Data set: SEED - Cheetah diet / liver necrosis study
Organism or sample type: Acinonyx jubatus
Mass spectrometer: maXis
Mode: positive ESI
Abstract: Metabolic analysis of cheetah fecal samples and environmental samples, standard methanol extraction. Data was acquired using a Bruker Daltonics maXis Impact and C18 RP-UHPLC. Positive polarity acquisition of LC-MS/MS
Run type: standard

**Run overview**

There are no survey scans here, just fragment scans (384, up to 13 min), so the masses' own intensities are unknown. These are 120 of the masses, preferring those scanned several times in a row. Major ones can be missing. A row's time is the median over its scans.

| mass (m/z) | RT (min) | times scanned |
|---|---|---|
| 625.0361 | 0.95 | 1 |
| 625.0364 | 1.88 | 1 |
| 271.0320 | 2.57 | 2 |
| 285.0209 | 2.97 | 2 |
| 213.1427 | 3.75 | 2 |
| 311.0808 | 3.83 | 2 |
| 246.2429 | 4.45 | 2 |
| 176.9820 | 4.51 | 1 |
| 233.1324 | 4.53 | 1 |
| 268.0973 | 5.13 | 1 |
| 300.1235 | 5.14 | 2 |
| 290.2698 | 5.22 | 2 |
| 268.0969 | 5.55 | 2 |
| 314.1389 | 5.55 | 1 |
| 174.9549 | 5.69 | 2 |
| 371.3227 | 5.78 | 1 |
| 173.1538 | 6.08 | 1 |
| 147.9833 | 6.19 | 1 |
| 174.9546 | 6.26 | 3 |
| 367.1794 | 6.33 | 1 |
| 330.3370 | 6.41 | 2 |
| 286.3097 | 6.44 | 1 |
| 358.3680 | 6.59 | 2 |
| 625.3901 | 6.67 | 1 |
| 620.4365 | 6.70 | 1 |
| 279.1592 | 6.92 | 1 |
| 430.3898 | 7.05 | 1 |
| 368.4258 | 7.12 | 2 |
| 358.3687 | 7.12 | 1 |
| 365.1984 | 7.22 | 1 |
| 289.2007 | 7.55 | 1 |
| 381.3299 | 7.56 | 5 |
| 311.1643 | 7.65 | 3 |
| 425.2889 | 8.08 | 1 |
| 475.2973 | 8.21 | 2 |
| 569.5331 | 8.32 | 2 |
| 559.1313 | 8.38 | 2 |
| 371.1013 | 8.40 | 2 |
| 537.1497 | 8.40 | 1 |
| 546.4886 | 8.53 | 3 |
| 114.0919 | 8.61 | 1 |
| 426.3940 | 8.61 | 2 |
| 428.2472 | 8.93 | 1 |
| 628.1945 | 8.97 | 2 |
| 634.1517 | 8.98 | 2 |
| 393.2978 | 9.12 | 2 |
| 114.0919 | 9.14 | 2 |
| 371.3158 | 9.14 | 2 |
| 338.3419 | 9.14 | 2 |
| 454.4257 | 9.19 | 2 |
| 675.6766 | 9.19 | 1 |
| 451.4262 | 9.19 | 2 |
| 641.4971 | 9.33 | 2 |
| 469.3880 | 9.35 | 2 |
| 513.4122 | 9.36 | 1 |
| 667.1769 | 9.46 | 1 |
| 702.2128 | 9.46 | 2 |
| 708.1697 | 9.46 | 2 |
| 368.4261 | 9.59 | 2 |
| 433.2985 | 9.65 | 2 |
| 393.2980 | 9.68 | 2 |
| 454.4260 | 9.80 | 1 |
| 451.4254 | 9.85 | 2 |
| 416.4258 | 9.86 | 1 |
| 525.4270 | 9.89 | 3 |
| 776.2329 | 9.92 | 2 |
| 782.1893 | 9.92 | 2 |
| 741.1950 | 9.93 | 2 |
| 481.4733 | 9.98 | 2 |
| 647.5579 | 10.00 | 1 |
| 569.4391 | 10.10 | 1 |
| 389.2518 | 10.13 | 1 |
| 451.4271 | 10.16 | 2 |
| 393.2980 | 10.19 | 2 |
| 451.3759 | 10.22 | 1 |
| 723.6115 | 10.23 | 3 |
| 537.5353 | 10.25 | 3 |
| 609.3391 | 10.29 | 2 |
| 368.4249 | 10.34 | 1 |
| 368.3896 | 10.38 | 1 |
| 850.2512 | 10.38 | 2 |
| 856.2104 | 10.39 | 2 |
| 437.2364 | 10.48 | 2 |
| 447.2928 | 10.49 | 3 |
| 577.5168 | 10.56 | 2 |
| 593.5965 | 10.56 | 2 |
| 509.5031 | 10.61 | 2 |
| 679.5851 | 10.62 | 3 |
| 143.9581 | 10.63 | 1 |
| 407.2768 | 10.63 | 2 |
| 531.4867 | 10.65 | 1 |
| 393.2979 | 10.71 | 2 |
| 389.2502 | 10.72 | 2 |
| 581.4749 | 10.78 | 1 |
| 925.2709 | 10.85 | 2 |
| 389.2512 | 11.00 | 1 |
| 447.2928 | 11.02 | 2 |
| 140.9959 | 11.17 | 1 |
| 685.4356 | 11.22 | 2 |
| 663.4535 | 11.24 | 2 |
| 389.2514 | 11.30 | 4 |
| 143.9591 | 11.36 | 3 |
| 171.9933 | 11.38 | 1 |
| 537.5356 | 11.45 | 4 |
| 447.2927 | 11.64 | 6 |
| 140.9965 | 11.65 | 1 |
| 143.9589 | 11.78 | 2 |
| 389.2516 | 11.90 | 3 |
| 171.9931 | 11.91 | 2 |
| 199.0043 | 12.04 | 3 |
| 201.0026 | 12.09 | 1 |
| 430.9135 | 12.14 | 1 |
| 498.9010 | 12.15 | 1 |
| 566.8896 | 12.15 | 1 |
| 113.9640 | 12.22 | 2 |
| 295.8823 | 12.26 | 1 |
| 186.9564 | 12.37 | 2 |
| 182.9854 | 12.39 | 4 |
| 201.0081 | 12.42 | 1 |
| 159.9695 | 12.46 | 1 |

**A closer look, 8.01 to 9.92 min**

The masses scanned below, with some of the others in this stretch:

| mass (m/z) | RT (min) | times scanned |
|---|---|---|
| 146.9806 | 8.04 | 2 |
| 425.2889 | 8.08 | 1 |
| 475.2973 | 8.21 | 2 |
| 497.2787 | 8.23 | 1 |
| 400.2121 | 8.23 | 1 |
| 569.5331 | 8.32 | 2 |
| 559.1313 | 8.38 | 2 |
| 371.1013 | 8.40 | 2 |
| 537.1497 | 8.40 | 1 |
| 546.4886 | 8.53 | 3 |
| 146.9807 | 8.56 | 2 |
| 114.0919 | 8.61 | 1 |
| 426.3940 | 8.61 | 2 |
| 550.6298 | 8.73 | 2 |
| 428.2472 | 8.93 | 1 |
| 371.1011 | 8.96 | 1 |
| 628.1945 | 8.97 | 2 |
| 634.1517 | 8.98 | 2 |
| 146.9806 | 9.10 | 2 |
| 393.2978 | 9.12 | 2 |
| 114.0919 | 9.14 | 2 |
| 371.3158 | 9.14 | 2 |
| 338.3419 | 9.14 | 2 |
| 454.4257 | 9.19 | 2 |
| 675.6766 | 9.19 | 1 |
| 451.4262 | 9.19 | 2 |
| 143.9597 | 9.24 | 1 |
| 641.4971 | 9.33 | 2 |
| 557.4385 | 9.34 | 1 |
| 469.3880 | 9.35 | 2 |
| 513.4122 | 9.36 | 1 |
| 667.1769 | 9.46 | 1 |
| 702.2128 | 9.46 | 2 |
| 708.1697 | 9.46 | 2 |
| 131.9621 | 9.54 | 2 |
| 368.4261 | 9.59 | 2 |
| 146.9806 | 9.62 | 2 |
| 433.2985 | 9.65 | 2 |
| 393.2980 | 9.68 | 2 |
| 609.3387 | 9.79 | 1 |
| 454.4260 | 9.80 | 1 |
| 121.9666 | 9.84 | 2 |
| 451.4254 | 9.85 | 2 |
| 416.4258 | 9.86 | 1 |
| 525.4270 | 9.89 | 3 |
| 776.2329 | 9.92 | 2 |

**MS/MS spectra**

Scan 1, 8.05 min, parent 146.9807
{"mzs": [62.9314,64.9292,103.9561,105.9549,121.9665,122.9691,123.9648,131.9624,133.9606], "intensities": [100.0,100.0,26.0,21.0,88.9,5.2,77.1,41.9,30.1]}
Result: Reads as inorganic or metal-containing ion.

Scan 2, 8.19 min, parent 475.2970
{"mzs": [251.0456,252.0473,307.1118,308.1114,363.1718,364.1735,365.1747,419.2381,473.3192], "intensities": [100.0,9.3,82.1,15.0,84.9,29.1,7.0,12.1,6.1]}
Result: Tentatively bis(2,4-ditert-butylphenyl) hydrogen phosphate, CC(C)(C)c1ccc(OP(=O)(O)Oc2ccc(C(C)(C)C)cc2C(C)(C)C)c(C(C)(C)C)c1 (C28H43O4P, [M+H]+). Class: Organic phosphoric acids and derivatives. This scan alone may not settle the call.
Candidates for C28H43O4P [M+H]+, with the chance of each:
  bis(2,4-ditert-butylphenyl) hydrogen phosphate, CC(C)(C)c1ccc(OP(=O)(O)Oc2ccc(C(C)(C)C)cc2C(C)(C)C)c(C(C)(C)C)c1: 0.54
  something else: 0.46
Peak formulas, by exact mass:
  m/z 363.1718 C20H28O4P+
  m/z 251.0456 C12H12O4P+

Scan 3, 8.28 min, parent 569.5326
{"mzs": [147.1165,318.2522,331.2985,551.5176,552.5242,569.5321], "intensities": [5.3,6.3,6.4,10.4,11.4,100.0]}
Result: Ion formula probably C39H69O2+. This scan alone may not settle the call.
Candidates for C39H68O2 [M+H]+, with the chance of each:
  CCCCC=CCC=CCC=CCCCCC1(CCCCCCCCC=CCC=CCCCCC)OC(C)C(C)O1: 0.13
  CCC(O)CC(C)=C(C)CCC(C)CCCC(C)CCCC=C(C)C=CC=C(C)C=CC1C(C)CC(O)CC1(C)C: 0.06
  CCCCCC=CCC=CCCCCCCC1(CCCCCCC=CCC=CCCCCC)OC2CC(C)CC2O1: 0.03
  something else: 0.78
Peak formulas, by exact mass:
  m/z 569.5321 C39H69O2+ (precursor)
  m/z 552.5242 C39H68O+•
  m/z 551.5176 C39H67O+ (H2O lost)
  m/z 331.2985 C23H39O+
  m/z 147.1165 C11H15+

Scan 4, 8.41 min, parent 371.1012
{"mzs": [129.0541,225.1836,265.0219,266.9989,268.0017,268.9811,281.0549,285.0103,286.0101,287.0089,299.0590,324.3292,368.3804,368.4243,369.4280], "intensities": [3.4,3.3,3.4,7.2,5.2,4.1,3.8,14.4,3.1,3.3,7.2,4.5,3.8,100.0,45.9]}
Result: Reads as siloxane background ion. This scan alone may not settle the call.

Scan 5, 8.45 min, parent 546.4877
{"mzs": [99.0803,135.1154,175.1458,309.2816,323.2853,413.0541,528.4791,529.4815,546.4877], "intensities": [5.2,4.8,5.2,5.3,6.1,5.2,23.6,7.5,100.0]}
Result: Ion formula probably C35H64NO3+.

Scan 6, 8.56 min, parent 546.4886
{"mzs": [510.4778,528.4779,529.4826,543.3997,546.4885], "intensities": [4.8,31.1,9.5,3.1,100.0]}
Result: Ion formula C35H64NO3+; adduct and structure open.
Candidates for C35H63NO3 [M+H]+, with the chance of each:
  C#CC(O)(CCCCCCCC(C)CCCC(C)C)CCC1C(O)C(C)C(C)C2C1OC1CCCCC1N2C: 0.11
  something else: 0.89
Peak formulas, by exact mass:
  m/z 546.4885 C35H64NO3+ (precursor)
  m/z 528.4779 C35H62NO2+ (H2O lost)

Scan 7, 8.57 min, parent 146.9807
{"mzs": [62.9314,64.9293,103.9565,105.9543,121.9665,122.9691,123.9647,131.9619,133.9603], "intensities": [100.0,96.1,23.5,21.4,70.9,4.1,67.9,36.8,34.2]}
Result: Reads as inorganic or metal-containing ion.

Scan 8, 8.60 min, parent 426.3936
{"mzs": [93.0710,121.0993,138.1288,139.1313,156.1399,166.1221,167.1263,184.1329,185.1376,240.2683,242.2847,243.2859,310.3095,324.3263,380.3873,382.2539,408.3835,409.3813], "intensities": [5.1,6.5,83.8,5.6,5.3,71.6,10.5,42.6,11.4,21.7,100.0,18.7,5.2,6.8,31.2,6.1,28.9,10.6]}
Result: Likely formula C26H51NO3 ([M+H]+, ion C26H52NO3+). Class: Fatty Acyls.
Candidates for C26H51NO3 [M+H]+, with the chance of each:
  CCCCCCCCCCCCCCCCNC(=O)CCCCCCCCC(=O)O (in silico): 0.18
  something else: 0.82
Peak formulas, by exact mass:
  m/z 408.3835 C26H50NO2+ (H2O lost)
  m/z 380.3873 C25H50NO+ (CH2O2 lost)
  m/z 324.3263 C21H42NO+
  m/z 310.3095 C20H40NO+
  m/z 242.2847 C16H36N+
  m/z 240.2683 C16H34N+
  m/z 184.1329 C10H18NO2+
  m/z 166.1221 C10H16NO+

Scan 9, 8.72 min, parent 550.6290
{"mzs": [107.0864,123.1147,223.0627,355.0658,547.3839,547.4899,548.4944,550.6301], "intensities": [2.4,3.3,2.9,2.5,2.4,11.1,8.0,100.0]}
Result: Reads as siloxane background ion.

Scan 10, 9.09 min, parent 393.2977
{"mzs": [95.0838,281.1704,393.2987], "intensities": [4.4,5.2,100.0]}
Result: Ion formula C22H42NaO4+; adduct and structure open. This scan alone may not settle the call.

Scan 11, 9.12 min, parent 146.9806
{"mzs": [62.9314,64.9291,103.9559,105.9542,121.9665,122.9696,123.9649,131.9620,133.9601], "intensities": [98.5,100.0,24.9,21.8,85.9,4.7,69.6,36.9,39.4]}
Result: Reads as inorganic or metal-containing ion.

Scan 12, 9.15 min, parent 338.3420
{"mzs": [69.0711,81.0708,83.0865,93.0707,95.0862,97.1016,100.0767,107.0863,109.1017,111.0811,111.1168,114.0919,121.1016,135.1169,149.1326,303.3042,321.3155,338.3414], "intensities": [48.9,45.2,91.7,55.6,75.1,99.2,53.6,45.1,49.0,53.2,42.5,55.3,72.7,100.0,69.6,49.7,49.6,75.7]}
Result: Likely formula C22H43NO ([M+H]+, ion C22H44NO+). Class: Fatty Acyls.
Peak formulas, by exact mass:
  m/z 338.3414 C22H44NO+ (precursor)
  m/z 321.3155 C22H41O+ (NH3 lost)
  m/z 303.3042 C22H39+ (H2O + NH3 lost)
  m/z 149.1326 C11H17+
  m/z 135.1169 C10H15+
  m/z 121.1016 C9H13+
  m/z 114.0919 C6H12NO+
  m/z 111.1168 C8H15+
  m/z 111.0811 C7H11O+
  m/z 109.1017 C8H13+
  m/z 107.0863 C8H11+
  m/z 100.0767 C5H10NO+
  m/z 97.1016 C7H13+
  m/z 95.0862 C7H11+
  m/z 93.0707 C7H9+
  m/z 83.0865 C6H11+
  m/z 81.0708 C6H9+

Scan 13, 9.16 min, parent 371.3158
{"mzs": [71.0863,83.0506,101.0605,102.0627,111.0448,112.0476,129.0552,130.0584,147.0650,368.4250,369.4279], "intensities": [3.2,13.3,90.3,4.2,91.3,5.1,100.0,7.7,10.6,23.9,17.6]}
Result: C22H42O4, [M+H]+: Di(2-ethylhexyl) adipate or an isomer (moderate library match). CCCCC(CC)COC(=O)CCCCC(=O)OCC(CC)CCCC.
Peak formulas, by exact mass:
  m/z 147.0650 C6H11O4+
  m/z 129.0552 C6H9O3+
  m/z 111.0448 C6H7O2+
  m/z 101.0605 C5H9O2+
  m/z 71.0863 C5H11+

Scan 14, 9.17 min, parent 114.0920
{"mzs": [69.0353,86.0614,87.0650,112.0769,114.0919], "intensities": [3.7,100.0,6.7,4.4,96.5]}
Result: Ion formula C6H12NO+; adduct and structure open. Possibly formed in the source.

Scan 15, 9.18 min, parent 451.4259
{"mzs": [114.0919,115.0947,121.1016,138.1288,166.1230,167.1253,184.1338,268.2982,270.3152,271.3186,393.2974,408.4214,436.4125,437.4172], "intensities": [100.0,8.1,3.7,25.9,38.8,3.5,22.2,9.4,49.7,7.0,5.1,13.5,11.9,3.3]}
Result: Ion formula probably C28H55N2O2+.
Peak formulas, by exact mass:
  m/z 408.4214 C27H54NO+ (HNCO lost)
  m/z 270.3152 C18H40N+
  m/z 184.1338 C10H18NO2+
  m/z 166.1230 C10H16NO+
  m/z 138.1288 C9H16N+
  m/z 114.0919 C6H12NO+

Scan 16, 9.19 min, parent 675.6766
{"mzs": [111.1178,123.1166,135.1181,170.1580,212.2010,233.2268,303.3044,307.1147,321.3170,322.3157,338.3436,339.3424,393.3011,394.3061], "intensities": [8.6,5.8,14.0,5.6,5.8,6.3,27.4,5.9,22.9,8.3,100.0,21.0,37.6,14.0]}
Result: Appears at about the same time as scan 12, and the two masses fit one molecule, C22H43NO, as [M+H]+ there and [2M+H]+ here. A weak lead: FA 22:1 amide, C22H43NO, [2M+H]+. Another ion of the same compound would help confirm this.
Peak formulas, by exact mass:
  m/z 338.3436 C22H44NO+
  m/z 321.3170 C22H41O+
  m/z 303.3044 C22H39+
  m/z 233.2268 C17H29+
  m/z 212.2010 C13H26NO+
  m/z 123.1166 C9H15+
  m/z 111.1178 C8H15+

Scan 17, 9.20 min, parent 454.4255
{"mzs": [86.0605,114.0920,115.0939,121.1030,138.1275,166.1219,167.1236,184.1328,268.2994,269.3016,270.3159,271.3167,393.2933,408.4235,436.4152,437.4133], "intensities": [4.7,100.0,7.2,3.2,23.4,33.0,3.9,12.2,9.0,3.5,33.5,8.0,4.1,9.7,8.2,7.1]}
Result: [M+H]+ of C28H55NO3; a weak lead is 6-(docosanoylamino)hexanoic acid, CCCCCCCCCCCCCCCCCCCCCC(=O)NCCCCCC(=O)O or something close to it. Class: Fatty Acyls.
Candidates for C28H55NO3 [M+H]+, with the chance of each:
  6-(docosanoylamino)hexanoic acid, CCCCCCCCCCCCCCCCCCCCCC(=O)NCCCCCC(=O)O: 0.24
  10-(octadecylamino)-10-oxodecanoic acid, CCCCCCCCCCCCCCCCCCNC(=O)CCCCCCCCC(=O)O: 0.12
  something else: 0.64
Peak formulas, by exact mass:
  m/z 436.4152 C28H54NO2+ (H2O lost)
  m/z 270.3159 C18H40N+
  m/z 268.2994 C18H38N+
  m/z 184.1328 C10H18NO2+
  m/z 166.1219 C10H16NO+
  m/z 138.1275 C9H16N+
  m/z 114.0920 C6H12NO+
  m/z 86.0605 C4H8NO+

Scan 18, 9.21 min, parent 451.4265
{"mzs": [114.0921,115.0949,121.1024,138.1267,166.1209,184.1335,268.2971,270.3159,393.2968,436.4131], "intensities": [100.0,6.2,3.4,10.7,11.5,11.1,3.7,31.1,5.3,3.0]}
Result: Ion formula probably C28H55N2O2+.
Peak formulas, by exact mass:
  m/z 270.3159 C18H40N+
  m/z 184.1335 C10H18NO2+
  m/z 114.0921 C6H12NO+

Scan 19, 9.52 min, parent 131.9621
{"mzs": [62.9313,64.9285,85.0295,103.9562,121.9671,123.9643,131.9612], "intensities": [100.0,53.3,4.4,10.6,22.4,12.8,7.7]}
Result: Reads as inorganic or metal-containing ion.

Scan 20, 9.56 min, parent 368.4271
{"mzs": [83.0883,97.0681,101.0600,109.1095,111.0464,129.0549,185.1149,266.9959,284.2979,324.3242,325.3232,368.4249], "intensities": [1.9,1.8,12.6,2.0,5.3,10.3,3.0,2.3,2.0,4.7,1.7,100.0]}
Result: No confident match or formula.

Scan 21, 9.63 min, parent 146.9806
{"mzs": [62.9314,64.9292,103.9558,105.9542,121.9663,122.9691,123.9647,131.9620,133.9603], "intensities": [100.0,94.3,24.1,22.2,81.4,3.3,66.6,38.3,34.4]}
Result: Reads as inorganic or metal-containing ion.

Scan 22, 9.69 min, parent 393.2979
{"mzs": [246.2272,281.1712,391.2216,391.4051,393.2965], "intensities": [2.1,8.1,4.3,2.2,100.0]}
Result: Ion formula probably C22H42NaO4+.

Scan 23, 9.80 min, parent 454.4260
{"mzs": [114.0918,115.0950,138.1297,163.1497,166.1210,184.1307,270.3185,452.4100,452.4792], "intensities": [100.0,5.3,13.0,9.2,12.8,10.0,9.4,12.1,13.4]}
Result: Tentative formulas, best first: C28H56NO3+, score 0.26.

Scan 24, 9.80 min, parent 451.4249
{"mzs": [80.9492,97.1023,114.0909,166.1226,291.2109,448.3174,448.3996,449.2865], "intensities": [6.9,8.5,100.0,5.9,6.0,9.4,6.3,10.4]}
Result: Likely formula C28H54N2O2 ([M+H]+, ion C28H55N2O2+).
Peak formulas, by exact mass:
  m/z 166.1226 C10H16NO+
  m/z 114.0909 C6H12NO+

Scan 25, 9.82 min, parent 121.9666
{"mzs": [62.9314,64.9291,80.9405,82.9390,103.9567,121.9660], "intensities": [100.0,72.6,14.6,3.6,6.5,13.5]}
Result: Reads as inorganic or metal-containing ion.

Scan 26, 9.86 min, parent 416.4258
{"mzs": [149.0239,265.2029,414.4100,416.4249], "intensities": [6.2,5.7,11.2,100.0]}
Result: Ion formula probably C29H54N+.

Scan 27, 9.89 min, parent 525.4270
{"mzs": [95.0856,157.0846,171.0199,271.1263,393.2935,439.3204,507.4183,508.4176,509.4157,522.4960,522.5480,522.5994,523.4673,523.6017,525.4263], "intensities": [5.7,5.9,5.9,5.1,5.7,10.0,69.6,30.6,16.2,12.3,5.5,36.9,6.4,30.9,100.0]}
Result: Precursor loses H2O to 507.4183.

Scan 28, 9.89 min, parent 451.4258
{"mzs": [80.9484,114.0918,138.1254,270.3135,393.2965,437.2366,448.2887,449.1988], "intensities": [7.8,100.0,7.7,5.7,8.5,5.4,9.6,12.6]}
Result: Ion formula probably C28H55N2O2+. This scan alone may not settle the call.
Peak formulas, by exact mass:
  m/z 114.0918 C6H12NO+

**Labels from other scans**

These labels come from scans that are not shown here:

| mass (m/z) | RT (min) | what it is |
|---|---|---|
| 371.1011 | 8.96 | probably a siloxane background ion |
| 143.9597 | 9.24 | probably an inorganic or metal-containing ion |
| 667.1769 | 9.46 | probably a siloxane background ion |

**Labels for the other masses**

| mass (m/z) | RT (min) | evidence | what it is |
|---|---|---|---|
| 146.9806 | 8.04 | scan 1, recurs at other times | probably an inorganic or metal-containing ion (perhaps background, or a peak's tail) |
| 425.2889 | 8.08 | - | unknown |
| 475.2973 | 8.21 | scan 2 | tentatively bis(2,4-ditert-butylphenyl) hydrogen phosphate, C28H43O4P [M+H]+, usually a lab contaminant |
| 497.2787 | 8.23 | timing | probably [M+Na]+ of the molecule that gives 475.2973 (C28H43O4P), usually a lab contaminant |
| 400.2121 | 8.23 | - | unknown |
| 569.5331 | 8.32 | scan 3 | tentatively C39H69O2+ |
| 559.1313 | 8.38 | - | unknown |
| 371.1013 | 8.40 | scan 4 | probably a siloxane background ion |
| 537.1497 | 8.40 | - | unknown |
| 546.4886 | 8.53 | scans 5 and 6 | tentatively C35H64NO3+ |
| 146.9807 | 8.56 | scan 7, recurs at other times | probably an inorganic or metal-containing ion (perhaps background, or a peak's tail) |
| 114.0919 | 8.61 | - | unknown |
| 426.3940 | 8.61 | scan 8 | probably C26H51NO3 [M+H]+ |
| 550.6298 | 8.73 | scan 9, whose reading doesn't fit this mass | unknown |
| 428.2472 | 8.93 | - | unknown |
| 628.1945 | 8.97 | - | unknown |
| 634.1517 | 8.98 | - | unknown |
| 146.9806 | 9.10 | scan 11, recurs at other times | probably an inorganic or metal-containing ion (perhaps background, or a peak's tail) |
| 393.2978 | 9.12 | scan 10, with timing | probably [M+Na]+ of the molecule that gives 371.3158 (tentatively Di(2-ethylhexyl) adipate or an isomer), usually a lab contaminant |
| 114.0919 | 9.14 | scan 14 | probably C6H12NO+ |
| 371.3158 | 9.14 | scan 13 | tentatively Di(2-ethylhexyl) adipate or an isomer, C22H42O4 [M+H]+, usually a lab contaminant |
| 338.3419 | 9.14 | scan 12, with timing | probably [M+H]+ of the molecule that gives 675.6766 (tentatively FA 22:1 amide), usually a lab contaminant |
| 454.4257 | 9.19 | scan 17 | tentatively 6-(docosanoylamino)hexanoic acid or an isomer, C28H55NO3 [M+H]+ |
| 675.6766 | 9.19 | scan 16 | tentatively FA 22:1 amide, C22H43NO [2M+H]+, usually a lab contaminant |
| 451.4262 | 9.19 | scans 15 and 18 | tentatively C28H55N2O2+ |
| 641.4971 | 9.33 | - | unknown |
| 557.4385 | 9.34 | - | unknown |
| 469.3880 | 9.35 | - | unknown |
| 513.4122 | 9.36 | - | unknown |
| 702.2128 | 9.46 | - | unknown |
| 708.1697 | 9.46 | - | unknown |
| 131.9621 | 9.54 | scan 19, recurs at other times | probably an inorganic or metal-containing ion (perhaps background, or a peak's tail) |
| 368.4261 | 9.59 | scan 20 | unknown |
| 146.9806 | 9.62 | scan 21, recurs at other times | probably an inorganic or metal-containing ion (perhaps background, or a peak's tail) |
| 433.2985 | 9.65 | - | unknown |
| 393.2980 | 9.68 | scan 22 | tentatively C22H42NaO4+ |
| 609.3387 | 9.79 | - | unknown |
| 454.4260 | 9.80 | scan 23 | unknown |
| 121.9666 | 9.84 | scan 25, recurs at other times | probably an inorganic or metal-containing ion (perhaps background, or a peak's tail) |
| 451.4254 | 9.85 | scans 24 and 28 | probably C28H54N2O2 [M+H]+ |
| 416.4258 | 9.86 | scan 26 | tentatively C29H54N+ |
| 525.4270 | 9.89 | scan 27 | unknown |
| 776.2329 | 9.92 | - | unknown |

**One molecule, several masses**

- At 8.21 min, 2 masses probably come from one molecule, tentatively bis(2,4-ditert-butylphenyl) hydrogen phosphate (C28H43O4P), usually a lab contaminant: 475.2973 [M+H]+ and 497.2787 [M+Na]+.
- At 9.14 min, 2 masses probably come from one molecule, tentatively Di(2-ethylhexyl) adipate or an isomer (C22H42O4), usually a lab contaminant: 371.3158 [M+H]+ and 393.2978 [M+Na]+.
- At 9.19 min, 2 masses probably come from one molecule, tentatively FA 22:1 amide (C22H43NO), usually a lab contaminant: 675.6766 [2M+H]+ and 338.3419 [M+H]+.